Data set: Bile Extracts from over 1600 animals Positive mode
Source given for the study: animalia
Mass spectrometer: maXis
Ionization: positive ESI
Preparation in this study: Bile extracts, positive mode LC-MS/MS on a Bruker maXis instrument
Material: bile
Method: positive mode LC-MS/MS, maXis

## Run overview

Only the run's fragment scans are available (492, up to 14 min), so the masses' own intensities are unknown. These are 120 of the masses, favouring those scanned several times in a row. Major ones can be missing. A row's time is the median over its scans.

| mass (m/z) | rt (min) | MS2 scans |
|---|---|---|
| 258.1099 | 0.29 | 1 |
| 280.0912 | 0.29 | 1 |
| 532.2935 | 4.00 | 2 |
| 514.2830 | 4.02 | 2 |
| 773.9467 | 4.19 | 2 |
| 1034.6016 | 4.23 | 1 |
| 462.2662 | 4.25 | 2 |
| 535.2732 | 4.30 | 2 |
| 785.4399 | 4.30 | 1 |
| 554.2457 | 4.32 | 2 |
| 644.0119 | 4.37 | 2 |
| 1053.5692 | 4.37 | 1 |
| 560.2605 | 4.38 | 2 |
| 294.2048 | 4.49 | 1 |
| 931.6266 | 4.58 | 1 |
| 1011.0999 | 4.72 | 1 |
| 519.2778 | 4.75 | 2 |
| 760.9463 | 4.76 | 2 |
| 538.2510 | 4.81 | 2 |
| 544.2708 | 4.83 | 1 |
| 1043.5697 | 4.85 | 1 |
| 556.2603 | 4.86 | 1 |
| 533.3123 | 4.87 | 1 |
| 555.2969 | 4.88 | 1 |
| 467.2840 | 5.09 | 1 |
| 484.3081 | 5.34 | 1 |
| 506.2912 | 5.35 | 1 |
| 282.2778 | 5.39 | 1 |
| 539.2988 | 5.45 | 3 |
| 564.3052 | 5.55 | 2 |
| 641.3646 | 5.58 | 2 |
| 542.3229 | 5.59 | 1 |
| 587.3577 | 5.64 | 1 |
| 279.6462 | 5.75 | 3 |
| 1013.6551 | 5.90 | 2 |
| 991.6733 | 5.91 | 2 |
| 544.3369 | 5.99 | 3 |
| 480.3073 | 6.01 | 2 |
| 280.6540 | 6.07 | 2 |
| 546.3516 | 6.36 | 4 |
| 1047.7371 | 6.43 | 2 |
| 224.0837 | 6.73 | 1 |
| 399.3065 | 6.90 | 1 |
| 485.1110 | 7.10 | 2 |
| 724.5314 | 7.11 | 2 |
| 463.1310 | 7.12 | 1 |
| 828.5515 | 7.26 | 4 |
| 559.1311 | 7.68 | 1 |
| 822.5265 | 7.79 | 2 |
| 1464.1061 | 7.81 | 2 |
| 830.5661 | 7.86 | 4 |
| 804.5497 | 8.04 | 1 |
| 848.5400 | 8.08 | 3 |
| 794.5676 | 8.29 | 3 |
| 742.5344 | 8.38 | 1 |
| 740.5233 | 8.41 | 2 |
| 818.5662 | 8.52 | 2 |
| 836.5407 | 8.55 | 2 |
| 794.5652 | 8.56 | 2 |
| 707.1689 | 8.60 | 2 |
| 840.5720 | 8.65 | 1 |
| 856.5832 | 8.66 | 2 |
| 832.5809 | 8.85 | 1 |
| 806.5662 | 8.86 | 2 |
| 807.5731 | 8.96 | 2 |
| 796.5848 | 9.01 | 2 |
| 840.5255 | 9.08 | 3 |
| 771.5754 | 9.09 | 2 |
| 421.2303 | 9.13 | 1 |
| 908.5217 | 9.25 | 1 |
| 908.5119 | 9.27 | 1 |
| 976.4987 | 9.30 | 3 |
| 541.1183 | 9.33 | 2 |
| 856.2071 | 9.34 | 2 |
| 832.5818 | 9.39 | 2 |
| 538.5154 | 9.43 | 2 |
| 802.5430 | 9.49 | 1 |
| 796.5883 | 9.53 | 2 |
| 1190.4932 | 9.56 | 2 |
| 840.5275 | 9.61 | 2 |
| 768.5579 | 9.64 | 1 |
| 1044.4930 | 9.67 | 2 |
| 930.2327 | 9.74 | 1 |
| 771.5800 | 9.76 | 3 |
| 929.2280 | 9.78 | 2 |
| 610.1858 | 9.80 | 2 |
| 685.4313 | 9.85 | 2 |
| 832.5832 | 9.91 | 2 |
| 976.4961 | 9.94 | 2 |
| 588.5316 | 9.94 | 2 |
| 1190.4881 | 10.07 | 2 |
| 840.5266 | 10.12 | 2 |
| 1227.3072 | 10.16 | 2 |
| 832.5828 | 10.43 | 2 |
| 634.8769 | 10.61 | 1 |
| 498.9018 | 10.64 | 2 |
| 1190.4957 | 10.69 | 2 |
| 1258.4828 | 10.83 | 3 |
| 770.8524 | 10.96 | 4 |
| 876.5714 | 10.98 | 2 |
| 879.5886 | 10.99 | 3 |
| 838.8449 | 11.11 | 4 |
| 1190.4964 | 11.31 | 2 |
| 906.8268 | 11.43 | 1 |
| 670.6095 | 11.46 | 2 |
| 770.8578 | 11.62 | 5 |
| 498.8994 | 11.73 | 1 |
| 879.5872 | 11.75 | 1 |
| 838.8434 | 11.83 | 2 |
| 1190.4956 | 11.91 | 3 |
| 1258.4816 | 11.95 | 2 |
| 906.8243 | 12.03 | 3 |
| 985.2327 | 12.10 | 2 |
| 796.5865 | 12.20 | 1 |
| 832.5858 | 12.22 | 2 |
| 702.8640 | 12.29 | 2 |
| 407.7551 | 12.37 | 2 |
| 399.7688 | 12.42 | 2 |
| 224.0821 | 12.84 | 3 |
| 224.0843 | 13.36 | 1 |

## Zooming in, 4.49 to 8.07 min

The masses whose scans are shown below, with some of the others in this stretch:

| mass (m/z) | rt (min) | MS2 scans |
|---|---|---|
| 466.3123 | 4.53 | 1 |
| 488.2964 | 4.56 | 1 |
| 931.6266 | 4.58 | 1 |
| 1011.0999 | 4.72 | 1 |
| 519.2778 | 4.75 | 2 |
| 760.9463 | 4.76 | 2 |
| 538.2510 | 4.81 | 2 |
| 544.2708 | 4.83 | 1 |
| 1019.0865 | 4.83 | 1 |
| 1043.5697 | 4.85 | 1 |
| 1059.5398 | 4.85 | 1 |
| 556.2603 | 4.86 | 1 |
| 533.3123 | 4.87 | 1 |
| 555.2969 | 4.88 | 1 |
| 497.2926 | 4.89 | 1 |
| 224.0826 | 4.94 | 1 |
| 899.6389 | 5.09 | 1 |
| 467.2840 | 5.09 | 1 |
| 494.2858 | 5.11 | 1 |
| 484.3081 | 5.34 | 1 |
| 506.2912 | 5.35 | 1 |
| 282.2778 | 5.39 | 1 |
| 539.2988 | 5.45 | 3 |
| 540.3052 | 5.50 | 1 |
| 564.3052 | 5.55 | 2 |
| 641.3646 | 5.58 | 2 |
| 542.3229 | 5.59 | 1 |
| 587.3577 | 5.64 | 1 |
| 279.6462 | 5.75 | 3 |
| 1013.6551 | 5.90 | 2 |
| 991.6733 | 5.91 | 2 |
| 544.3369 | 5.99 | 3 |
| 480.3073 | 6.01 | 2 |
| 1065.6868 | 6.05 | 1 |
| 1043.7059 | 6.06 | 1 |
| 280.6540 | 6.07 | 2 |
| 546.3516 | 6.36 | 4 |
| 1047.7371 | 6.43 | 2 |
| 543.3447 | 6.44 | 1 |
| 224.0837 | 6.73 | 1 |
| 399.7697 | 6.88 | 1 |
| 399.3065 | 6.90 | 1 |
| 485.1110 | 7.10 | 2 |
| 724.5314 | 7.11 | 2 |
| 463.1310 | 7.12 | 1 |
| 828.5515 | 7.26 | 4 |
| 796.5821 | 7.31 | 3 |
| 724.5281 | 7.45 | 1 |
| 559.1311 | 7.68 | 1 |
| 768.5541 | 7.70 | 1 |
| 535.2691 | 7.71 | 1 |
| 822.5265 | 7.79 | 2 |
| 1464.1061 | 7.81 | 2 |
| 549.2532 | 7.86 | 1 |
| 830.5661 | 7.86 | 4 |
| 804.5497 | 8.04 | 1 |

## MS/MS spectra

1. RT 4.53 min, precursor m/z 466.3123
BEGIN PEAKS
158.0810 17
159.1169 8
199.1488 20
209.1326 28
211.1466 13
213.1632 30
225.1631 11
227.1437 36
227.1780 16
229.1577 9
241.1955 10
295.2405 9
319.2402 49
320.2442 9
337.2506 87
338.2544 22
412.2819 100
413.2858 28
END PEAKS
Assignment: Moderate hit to glycocholic acid, CC(CCC(=O)NCC(=O)O)C1CCC2C3C(O)CC4CC(O)CCC4(C)C3CC(O)C12C; C26H43NO6 as [M+H]+. The formula is firmer than the structure.
Peak assignments:
  412.2819 C26H38NO3+ (3 H2O lost)
  337.2506 C24H33O+
  319.2402 C24H31+
  241.1955 C18H25+
  229.1577 C16H21O+
  227.1780 C17H23+
  227.1437 C16H19O+
  225.1631 C17H21+
  213.1632 C16H21+
  211.1466 C16H19+
  209.1326 C16H17+
  199.1488 C15H19+
  159.1169 C12H15+
  158.0810 C7H12NO3+

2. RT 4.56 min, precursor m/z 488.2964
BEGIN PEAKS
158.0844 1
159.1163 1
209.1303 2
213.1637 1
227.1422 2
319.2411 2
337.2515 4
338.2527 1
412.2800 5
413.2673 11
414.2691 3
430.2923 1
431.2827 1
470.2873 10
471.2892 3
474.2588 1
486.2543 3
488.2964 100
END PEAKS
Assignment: Elutes with scan 1, and the two masses fit one molecule, C26H43NO6, as [M+H]+ there and [M+Na]+ here. Tentatively glycocholic acid, CC(CCC(=O)NCC(=O)O)C1CCC2C3C(O)CC4CC(O)CCC4(C)C3CC(O)C12C (C26H43NO6, [M+Na]+). (p = 0.62).
Peak assignments:
  488.2964 C26H43NNaO6+ precursor
  470.2873 C26H41NNaO5+ (H2O lost)
  431.2827 C26H39O5+
  213.1637 C16H21+
  159.1163 C12H15+
Structure candidates for C26H43NO6 [M+Na]+, most likely first:
  glycocholic acid, CC(CCC(=O)NCC(=O)O)C1CCC2C3C(O)CC4CC(O)CCC4(C)C3CC(O)C12C: 62%
  CC(CCC(=O)NCC(=O)O)C1CCC2C3(O)CCC4CC(O)CCC4(C)C3CC(O)C12C: 4%
  other: 34%

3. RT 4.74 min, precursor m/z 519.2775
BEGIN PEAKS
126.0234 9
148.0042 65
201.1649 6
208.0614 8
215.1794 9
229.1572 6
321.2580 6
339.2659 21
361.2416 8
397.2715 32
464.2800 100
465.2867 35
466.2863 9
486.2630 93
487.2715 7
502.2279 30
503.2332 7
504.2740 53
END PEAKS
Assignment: Best ion formula, uncertain: C27H44NaO6S+. This ion alone may not settle the call. Much of the strong signal is not assigned to this ion.

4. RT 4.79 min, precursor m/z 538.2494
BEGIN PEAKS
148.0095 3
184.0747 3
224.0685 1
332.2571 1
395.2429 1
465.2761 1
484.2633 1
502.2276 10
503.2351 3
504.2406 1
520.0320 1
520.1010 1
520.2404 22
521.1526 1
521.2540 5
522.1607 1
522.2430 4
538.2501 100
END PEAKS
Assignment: Losses from the precursor: H2O to 520.2404, 2 H2O to 502.2276.

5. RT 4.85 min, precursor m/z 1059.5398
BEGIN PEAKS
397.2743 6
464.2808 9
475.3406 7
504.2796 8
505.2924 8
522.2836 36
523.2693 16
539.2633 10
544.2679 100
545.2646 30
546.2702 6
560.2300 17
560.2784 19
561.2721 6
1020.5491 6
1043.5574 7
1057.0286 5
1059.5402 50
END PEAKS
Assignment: Best ion formula, uncertain: C52H89KN2NaO12S2+. This ion alone may not settle the call. Much of the strong signal is not assigned to this ion.

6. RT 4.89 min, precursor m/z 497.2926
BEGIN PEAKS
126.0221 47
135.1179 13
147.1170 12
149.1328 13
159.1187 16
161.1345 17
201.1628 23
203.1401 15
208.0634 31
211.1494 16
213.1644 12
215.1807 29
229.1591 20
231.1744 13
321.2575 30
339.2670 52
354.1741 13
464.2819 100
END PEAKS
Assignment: Likely formula C27H48O8S ([M+H-2H2O]+, ion C27H45O6S+). A better scan would help confirm this. (p = 0.77).
Peak assignments:
  339.2670 C24H35O+
  231.1744 C16H23O+
  229.1591 C16H21O+
  213.1644 C16H21+
  201.1628 C15H21+
  161.1345 C9H21S+
  159.1187 C9H19S+
  149.1328 C11H17+
  147.1170 C11H15+
  135.1179 C10H15+
Structure candidates for C27H48O8S [M+H-2H2O]+, most likely first:
  CC(COS(=O)(=O)O)C(O)CCC(C)C1CCC2C3C(O)CC4CC(O)CCC4(C)C3CC(O)C12C: 4%
  CC(CO)C(CCC(C)C1CCC2C3C(O)CC4CC(O)CCC4(C)C3CC(O)C12C)OS(=O)(=O)O (in silico): 3%
  5b-Cyprinol sulfate, CC(CCCC(CO)COS(=O)(=O)O)C1CCC2C3C(O)CC4CC(O)CCC4(C)C3CC(O)C12C: 3%
  other: 90%

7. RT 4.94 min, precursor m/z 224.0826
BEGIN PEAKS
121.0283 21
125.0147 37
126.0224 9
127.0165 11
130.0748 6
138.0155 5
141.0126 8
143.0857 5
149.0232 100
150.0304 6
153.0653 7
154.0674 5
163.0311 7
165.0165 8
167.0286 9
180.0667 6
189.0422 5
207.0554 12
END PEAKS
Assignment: Losses from the precursor: NH3 to 207.0554.

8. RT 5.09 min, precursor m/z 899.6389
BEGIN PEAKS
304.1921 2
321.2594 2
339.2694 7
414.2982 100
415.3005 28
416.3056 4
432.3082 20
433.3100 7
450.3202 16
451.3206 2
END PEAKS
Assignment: Best ion formula, uncertain: C52H87N2O10+. A better scan would help confirm this. (p = 0.85).
Peak assignments:
  450.3202 C26H44NO5+
  432.3082 C26H42NO4+
  414.2982 C26H40NO3+
  339.2694 C24H35O+
Structure candidates for C26H43NO5 [2M+H]+, most likely first:
  glycodeoxycholic acid, CC(CCC(=O)NCC(=O)O)C1CCC2C3CCC4CC(O)CCC4(C)C3CC(O)C12C: 25%
  Glycoursodeoxycholic acid, CC(CCC(=O)NCC(=O)O)C1CCC2C3C(O)CC4CC(O)CCC4(C)C3CCC12C: 21%
  Glycohyodeoxycholic acid, CC(CCC(=O)NCC(=O)O)C1CCC2C3CC(O)C4CC(O)CCC4(C)C3CCC12C: 3%
  other: 51%

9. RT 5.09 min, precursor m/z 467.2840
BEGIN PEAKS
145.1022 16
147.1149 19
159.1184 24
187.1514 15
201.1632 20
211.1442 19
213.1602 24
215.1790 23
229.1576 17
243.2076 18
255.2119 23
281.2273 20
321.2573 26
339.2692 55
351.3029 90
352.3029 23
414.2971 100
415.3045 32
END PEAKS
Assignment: Best ion formula, uncertain: C26H43O5S+. A better scan would help confirm this. (p = 0.73).
Peak assignments:
  229.1576 C16H21O+
  215.1790 C16H23+
  201.1632 C15H21+
  187.1514 C11H23S+
  159.1184 C9H19S+
  147.1149 C11H15+
  145.1022 C11H13+

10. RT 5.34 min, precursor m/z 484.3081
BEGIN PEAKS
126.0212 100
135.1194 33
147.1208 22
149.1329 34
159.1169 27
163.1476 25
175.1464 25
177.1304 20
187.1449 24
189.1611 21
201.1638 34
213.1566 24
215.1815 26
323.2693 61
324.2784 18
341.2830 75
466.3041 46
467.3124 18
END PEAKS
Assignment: Tentatively Taurolithocholic acid, CC(CCC(=O)NCCS(=O)(=O)O)C1CCC2C3CCC4CC(O)CCC4(C)C3CCC12C (C26H45NO5S, [M+H]+). (p = 0.55). Likely class: Steroids and steroid derivatives.
Peak assignments:
  341.2830 C24H37O+
  215.1815 C13H27S+
  201.1638 C15H21+
  177.1304 C9H21OS+
  175.1464 C13H19+
  163.1476 C12H19+
  159.1169 C12H15+
  149.1329 C11H17+
  147.1208 C8H19S+
  126.0212 C2H8NO3S+
Structure candidates for C26H45NO5S [M+H]+, most likely first:
  Taurolithocholic acid, CC(CCC(=O)NCCS(=O)(=O)O)C1CCC2C3CCC4CC(O)CCC4(C)C3CCC12C: 55%
  CC(CCC(=O)NCCS(=O)(=O)O)C1CCC2C3CCC4CC(O)CCC4(C)C3CC(C)C12: 4%
  other: 41%

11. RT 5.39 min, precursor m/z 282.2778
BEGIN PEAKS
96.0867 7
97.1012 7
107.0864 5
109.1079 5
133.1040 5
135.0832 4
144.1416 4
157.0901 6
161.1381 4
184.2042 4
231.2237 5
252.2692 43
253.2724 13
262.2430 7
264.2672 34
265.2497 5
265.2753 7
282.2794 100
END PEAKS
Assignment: Ion formula C18H36NO+; adduct and structure open. A better scan would help confirm this. (p = 0.96).
Peak assignments:
  282.2794 C18H36NO+ precursor
  265.2497 C18H33O+ (NH3 lost)
  264.2672 C18H34N+ (H2O lost)
  252.2692 C17H34N+ (CH2O lost)
  184.2042 C12H26N+ (C6H10O lost)
  107.0864 C8H11+
  97.1012 C7H13+

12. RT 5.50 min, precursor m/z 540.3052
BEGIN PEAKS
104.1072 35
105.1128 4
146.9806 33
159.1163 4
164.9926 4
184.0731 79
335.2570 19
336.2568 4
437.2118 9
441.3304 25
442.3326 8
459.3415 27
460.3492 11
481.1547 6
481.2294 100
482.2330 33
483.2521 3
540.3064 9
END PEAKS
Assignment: Probably LPC 18:3, C26H48NO7P, as [M+Na]+. (p = 0.86).
Peak assignments:
  540.3064 C26H48NNaO7P+ precursor
  481.2294 C23H39NaO7P+ (C3H9N lost)
  104.1072 C5H14NO+

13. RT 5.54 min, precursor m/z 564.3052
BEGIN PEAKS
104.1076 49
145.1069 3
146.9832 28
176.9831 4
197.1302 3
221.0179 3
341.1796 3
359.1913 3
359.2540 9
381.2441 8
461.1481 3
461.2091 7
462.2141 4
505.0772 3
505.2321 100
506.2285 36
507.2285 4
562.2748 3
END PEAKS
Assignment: Probably LPC 20:5, C28H48NO7P, as [M+Na]+. (p = 0.71).
Peak assignments:
  506.2285 C24H38NNaO7P+ (C4H10 lost)
  505.2321 C25H39NaO7P+ (C3H9N lost)
  381.2441 C25H33O3+
  104.1076 C5H14NO+

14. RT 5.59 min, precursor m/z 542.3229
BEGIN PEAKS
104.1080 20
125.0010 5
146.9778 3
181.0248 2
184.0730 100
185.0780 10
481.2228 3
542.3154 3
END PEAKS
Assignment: Appears at about the same time as scan 13, and together they fit one molecule, C28H48NO7P, as [M+Na]+ there and [M+H]+ here. Probably LPC 20:5, C28H48NO7P, as [M+H]+. (p = 0.82).
Peak assignments:
  184.0730 C5H15NO4P+
  125.0010 C2H6O4P+
  104.1080 C5H14NO+

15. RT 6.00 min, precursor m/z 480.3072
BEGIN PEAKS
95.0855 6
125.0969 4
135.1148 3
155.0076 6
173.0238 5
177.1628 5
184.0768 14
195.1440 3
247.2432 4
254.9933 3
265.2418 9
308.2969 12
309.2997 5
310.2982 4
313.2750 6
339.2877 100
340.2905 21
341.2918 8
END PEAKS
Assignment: Ion formula C23H47NO7P+; adduct and structure open. A better scan would help confirm this. (p = 0.98).
Peak assignments:
  339.2877 C21H39O3+
  313.2750 C19H37O3+
  308.2969 C20H38NO+
  247.2432 C18H31+
  184.0768 C12H10NO+
  177.1628 C13H21+
  95.0855 C7H11+

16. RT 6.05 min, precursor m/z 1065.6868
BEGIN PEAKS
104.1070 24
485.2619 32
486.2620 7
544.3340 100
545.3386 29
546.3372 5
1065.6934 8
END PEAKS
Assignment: Ion formula C52H104N2NaO14P2+; adduct and structure open. Much of the strong signal is not assigned to this ion.

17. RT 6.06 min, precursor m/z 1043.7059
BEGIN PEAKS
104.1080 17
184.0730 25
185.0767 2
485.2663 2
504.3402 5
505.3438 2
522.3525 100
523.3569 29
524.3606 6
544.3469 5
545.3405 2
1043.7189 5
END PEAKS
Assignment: Ion formula C52H105N2O14P2+; adduct and structure open. Much of the strong signal is not assigned to this ion.

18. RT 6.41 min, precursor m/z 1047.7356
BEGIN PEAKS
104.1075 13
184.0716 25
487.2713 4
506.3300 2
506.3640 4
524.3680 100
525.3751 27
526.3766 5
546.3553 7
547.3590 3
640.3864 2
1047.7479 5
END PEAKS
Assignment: Ion formula C52H109N2O14P2+; adduct and structure open. Much of the strong signal is not assigned to this ion.

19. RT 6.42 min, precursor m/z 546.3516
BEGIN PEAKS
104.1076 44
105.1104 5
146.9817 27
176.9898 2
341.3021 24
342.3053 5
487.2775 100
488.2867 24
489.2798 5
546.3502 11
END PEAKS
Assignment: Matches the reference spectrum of LPC 18:0: C26H54NO7P, ion [M+Na]+. The spectrum gives chain length, not branching or attachment site.
Peak assignments:
  546.3502 C26H54NNaO7P+ precursor
  487.2775 C23H45NaO7P+ (C3H9N lost)
  341.3021 C21H41O3+
  104.1076 C5H14NO+

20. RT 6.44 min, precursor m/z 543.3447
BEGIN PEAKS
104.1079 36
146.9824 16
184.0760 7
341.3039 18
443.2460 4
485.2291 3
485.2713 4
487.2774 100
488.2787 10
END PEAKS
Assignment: A weak lead: LPS 18:0, C24H48NO9P, [M+NH4]+. This ion alone may not settle the call. (p = 0.50).
Peak assignments:
  487.2774 C20H44N2O9P+ (C4H8 lost)
  184.0760 C12H10NO+
  104.1079 C5H14NO+

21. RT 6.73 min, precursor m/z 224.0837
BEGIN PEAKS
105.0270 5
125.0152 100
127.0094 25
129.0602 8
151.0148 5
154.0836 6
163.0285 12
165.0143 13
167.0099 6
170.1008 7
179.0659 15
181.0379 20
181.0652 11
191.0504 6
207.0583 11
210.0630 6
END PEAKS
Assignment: [M+H]+ of C12H14ClNO; a weak lead is Norketamine, NC1(c2ccccc2Cl)CCCCC1=O or something close to it. (p = 0.56). Likely class: Benzene and substituted derivatives.
Peak assignments:
  207.0583 C12H12ClO+ (NH3 lost)
  125.0152 C7H6Cl+ (C5H9NO lost)
Structure candidates for C12H14ClNO [M+H]+, most likely first:
  Norketamine, NC1(c2ccccc2Cl)CCCCC1=O: 34%
  other: 66%

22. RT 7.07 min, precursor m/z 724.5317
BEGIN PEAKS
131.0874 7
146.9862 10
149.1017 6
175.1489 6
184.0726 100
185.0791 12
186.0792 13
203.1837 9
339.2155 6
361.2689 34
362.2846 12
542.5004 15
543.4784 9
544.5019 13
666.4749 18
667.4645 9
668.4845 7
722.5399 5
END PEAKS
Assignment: Best ion formula, uncertain: C41H75NO7P+. A better scan would help confirm this. (p = 0.84).
Peak assignments:
  667.4645 C38H68O7P+ (C3H7N lost)
  543.4784 C36H63O3+
  185.0791 C9H13O4+
  184.0726 C5H15NO4P+
  175.1489 C13H19+

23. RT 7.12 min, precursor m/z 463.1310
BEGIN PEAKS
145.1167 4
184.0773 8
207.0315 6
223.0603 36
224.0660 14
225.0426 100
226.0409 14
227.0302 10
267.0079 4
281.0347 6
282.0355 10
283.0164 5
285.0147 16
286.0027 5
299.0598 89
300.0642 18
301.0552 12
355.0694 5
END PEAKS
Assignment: Likely siloxane background ion. (p = 0.95)

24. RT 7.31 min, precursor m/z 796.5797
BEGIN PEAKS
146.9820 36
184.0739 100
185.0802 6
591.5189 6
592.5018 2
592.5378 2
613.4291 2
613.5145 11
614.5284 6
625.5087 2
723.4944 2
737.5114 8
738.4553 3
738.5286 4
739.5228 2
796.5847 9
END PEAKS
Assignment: Best ion formula, uncertain: C45H83NO8P+.
Peak assignments:
  796.5847 C45H83NO8P+ precursor
  737.5114 C42H74O8P+ (C3H9N lost)

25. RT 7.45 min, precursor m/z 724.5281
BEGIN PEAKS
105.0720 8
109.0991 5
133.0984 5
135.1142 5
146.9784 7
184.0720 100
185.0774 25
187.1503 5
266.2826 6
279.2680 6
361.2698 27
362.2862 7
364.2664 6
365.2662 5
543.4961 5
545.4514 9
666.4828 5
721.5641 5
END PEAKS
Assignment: Best ion formula, uncertain: C41H75NO7P+. (p = 0.64).
Peak assignments:
  666.4828 C38H69NO6P+ (C3H6O lost)
  365.2662 C22H37O4+
  361.2698 C23H37O3+
  279.2680 C19H35O+
  266.2826 C18H36N+
  184.0720 C5H15NO4P+

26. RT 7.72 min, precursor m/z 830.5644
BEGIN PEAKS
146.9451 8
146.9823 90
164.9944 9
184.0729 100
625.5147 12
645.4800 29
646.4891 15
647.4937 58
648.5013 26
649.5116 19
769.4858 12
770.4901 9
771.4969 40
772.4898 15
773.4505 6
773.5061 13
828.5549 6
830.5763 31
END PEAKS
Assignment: Ion formula C46H82NNaO8P+; adduct and structure open. (p = 0.94).
Peak assignments:
  773.5061 C43H75NaO8P+ (C3H7N lost)
  772.4898 C42H72NNaO8P+ (C4H10 lost)
  771.4969 C43H73NaO8P+ (C3H9N lost)
  146.9451 CHNaO5P+

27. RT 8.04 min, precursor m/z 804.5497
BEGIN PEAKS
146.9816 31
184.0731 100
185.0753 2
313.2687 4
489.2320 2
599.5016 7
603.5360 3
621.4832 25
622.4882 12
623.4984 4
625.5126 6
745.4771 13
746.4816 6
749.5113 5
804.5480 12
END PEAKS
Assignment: Ion formula C44H80NNaO8P+; adduct and structure open. (p = 0.98). Likely class: Glycerophospholipids.
Peak assignments:
  804.5480 C44H80NNaO8P+ precursor
  745.4771 C41H71NaO8P+ (C3H9N lost)

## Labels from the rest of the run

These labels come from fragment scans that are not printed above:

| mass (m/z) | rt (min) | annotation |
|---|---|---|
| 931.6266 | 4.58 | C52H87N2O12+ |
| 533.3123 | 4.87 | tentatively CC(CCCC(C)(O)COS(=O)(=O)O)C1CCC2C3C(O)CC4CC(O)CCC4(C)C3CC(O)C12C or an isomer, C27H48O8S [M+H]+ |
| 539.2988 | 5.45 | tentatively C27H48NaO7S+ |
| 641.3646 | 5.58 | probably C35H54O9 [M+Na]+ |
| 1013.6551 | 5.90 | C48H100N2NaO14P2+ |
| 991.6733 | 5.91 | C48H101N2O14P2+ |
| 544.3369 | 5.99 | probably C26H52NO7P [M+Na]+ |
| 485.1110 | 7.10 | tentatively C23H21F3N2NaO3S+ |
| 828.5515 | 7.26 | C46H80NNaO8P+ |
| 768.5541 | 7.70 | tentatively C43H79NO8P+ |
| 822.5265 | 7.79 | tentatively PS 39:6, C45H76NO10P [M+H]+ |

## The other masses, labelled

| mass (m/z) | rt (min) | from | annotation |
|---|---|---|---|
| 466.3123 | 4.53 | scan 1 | tentatively glycocholic acid or an isomer, C26H43NO6 [M+H]+ |
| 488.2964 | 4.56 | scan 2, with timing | probably [M+Na]+ of the molecule that gives 466.3123 (tentatively glycocholic acid or an isomer) |
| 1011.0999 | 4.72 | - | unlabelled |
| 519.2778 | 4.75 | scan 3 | tentatively C27H44NaO6S+ (the spectrum may be mixed) |
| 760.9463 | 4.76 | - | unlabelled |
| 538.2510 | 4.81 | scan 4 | unlabelled |
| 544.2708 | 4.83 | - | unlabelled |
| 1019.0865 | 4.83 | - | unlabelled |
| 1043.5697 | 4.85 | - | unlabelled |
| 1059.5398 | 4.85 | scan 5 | tentatively C52H89KN2NaO12S2+ (the spectrum may be mixed) |
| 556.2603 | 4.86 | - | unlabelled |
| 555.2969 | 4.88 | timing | probably [M+Na]+ of the molecule that gives 533.3123 (C27H48O8S) |
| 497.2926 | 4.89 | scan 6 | probably C27H48O8S [M+H-2H2O]+ |
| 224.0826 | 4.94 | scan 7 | unlabelled |
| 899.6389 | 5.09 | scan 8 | tentatively C52H87N2O10+ |
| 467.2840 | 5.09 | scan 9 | tentatively C26H43O5S+ |
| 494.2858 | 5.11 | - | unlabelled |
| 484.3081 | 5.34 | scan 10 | tentatively Taurolithocholic acid, C26H45NO5S [M+H]+ |
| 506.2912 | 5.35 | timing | probably [M+Na]+ of the molecule that gives 484.3081 (tentatively Taurolithocholic acid) |
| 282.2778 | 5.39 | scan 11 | probably C18H36NO+ |
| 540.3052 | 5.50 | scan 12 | likely LPC 18:3, C26H48NO7P [M+Na]+ |
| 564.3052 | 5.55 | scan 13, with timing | probably [M+Na]+ of the molecule that gives 542.3229 (likely LPC 20:5) |
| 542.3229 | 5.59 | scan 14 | likely LPC 20:5, C28H48NO7P [M+H]+ |
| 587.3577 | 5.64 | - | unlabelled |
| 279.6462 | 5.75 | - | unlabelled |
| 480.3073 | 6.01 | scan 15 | probably C23H47NO7P+ |
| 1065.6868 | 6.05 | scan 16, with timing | probably [2M+Na]+ of the molecule that gives 544.3369 (C26H52NO7P) |
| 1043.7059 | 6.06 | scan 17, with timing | probably [2M+H]+ of the molecule that gives 544.3369 (C26H52NO7P) |
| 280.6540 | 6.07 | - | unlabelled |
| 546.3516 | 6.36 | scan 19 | putatively LPC 18:0, C26H54NO7P [M+Na]+ |
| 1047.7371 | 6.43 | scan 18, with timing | probably [2M+H]+ of the molecule that gives 546.3516 (putatively LPC 18:0) |
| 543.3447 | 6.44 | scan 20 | tentatively LPS 18:0, C24H48NO9P [M+NH4]+ |
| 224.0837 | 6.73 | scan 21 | tentatively Norketamine or an isomer, C12H14ClNO [M+H]+ |
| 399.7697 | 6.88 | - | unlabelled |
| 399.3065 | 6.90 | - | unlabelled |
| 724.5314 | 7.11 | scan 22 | tentatively C41H75NO7P+ |
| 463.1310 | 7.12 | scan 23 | probably a siloxane background ion |
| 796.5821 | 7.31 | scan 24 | tentatively C45H83NO8P+ |
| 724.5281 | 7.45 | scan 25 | tentatively C41H75NO7P+ |
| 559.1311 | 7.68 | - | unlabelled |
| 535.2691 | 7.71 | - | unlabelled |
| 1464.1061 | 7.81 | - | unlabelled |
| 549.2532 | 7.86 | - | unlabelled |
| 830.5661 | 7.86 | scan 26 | C46H82NNaO8P+ |
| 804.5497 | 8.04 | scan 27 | C44H80NNaO8P+ |

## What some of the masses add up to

- At 4.53 min, 2 masses probably come from one molecule, tentatively glycocholic acid or an isomer (C26H43NO6): 466.3123 [M+H]+ and 488.2964 [M+Na]+.
- At 4.87 min, 2 masses probably come from one molecule, tentatively CC(CCCC(C)(O)COS(=O)(=O)O)C1CCC2C3C(O)CC4CC(O)CCC4(C)C3CC(O)C12C or an isomer (C27H48O8S): 533.3123 [M+H]+ and 555.2969 [M+Na]+.
- At 5.34 min, 2 masses probably come from one molecule, tentatively Taurolithocholic acid (C26H45NO5S): 484.3081 [M+H]+ and 506.2912 [M+Na]+.
- At 5.59 min, 2 masses probably come from one molecule, likely LPC 20:5 (C28H48NO7P): 542.3229 [M+H]+ and 564.3052 [M+Na]+.
- At 5.99 min, 3 masses probably come from one molecule, C26H52NO7P: 544.3369 [M+Na]+, 1043.7059 [2M+H]+ and 1065.6868 [2M+Na]+.
- At 6.36 min, 2 masses probably come from one molecule, putatively LPC 18:0 (C26H54NO7P): 546.3516 [M+Na]+ and 1047.7371 [2M+H]+.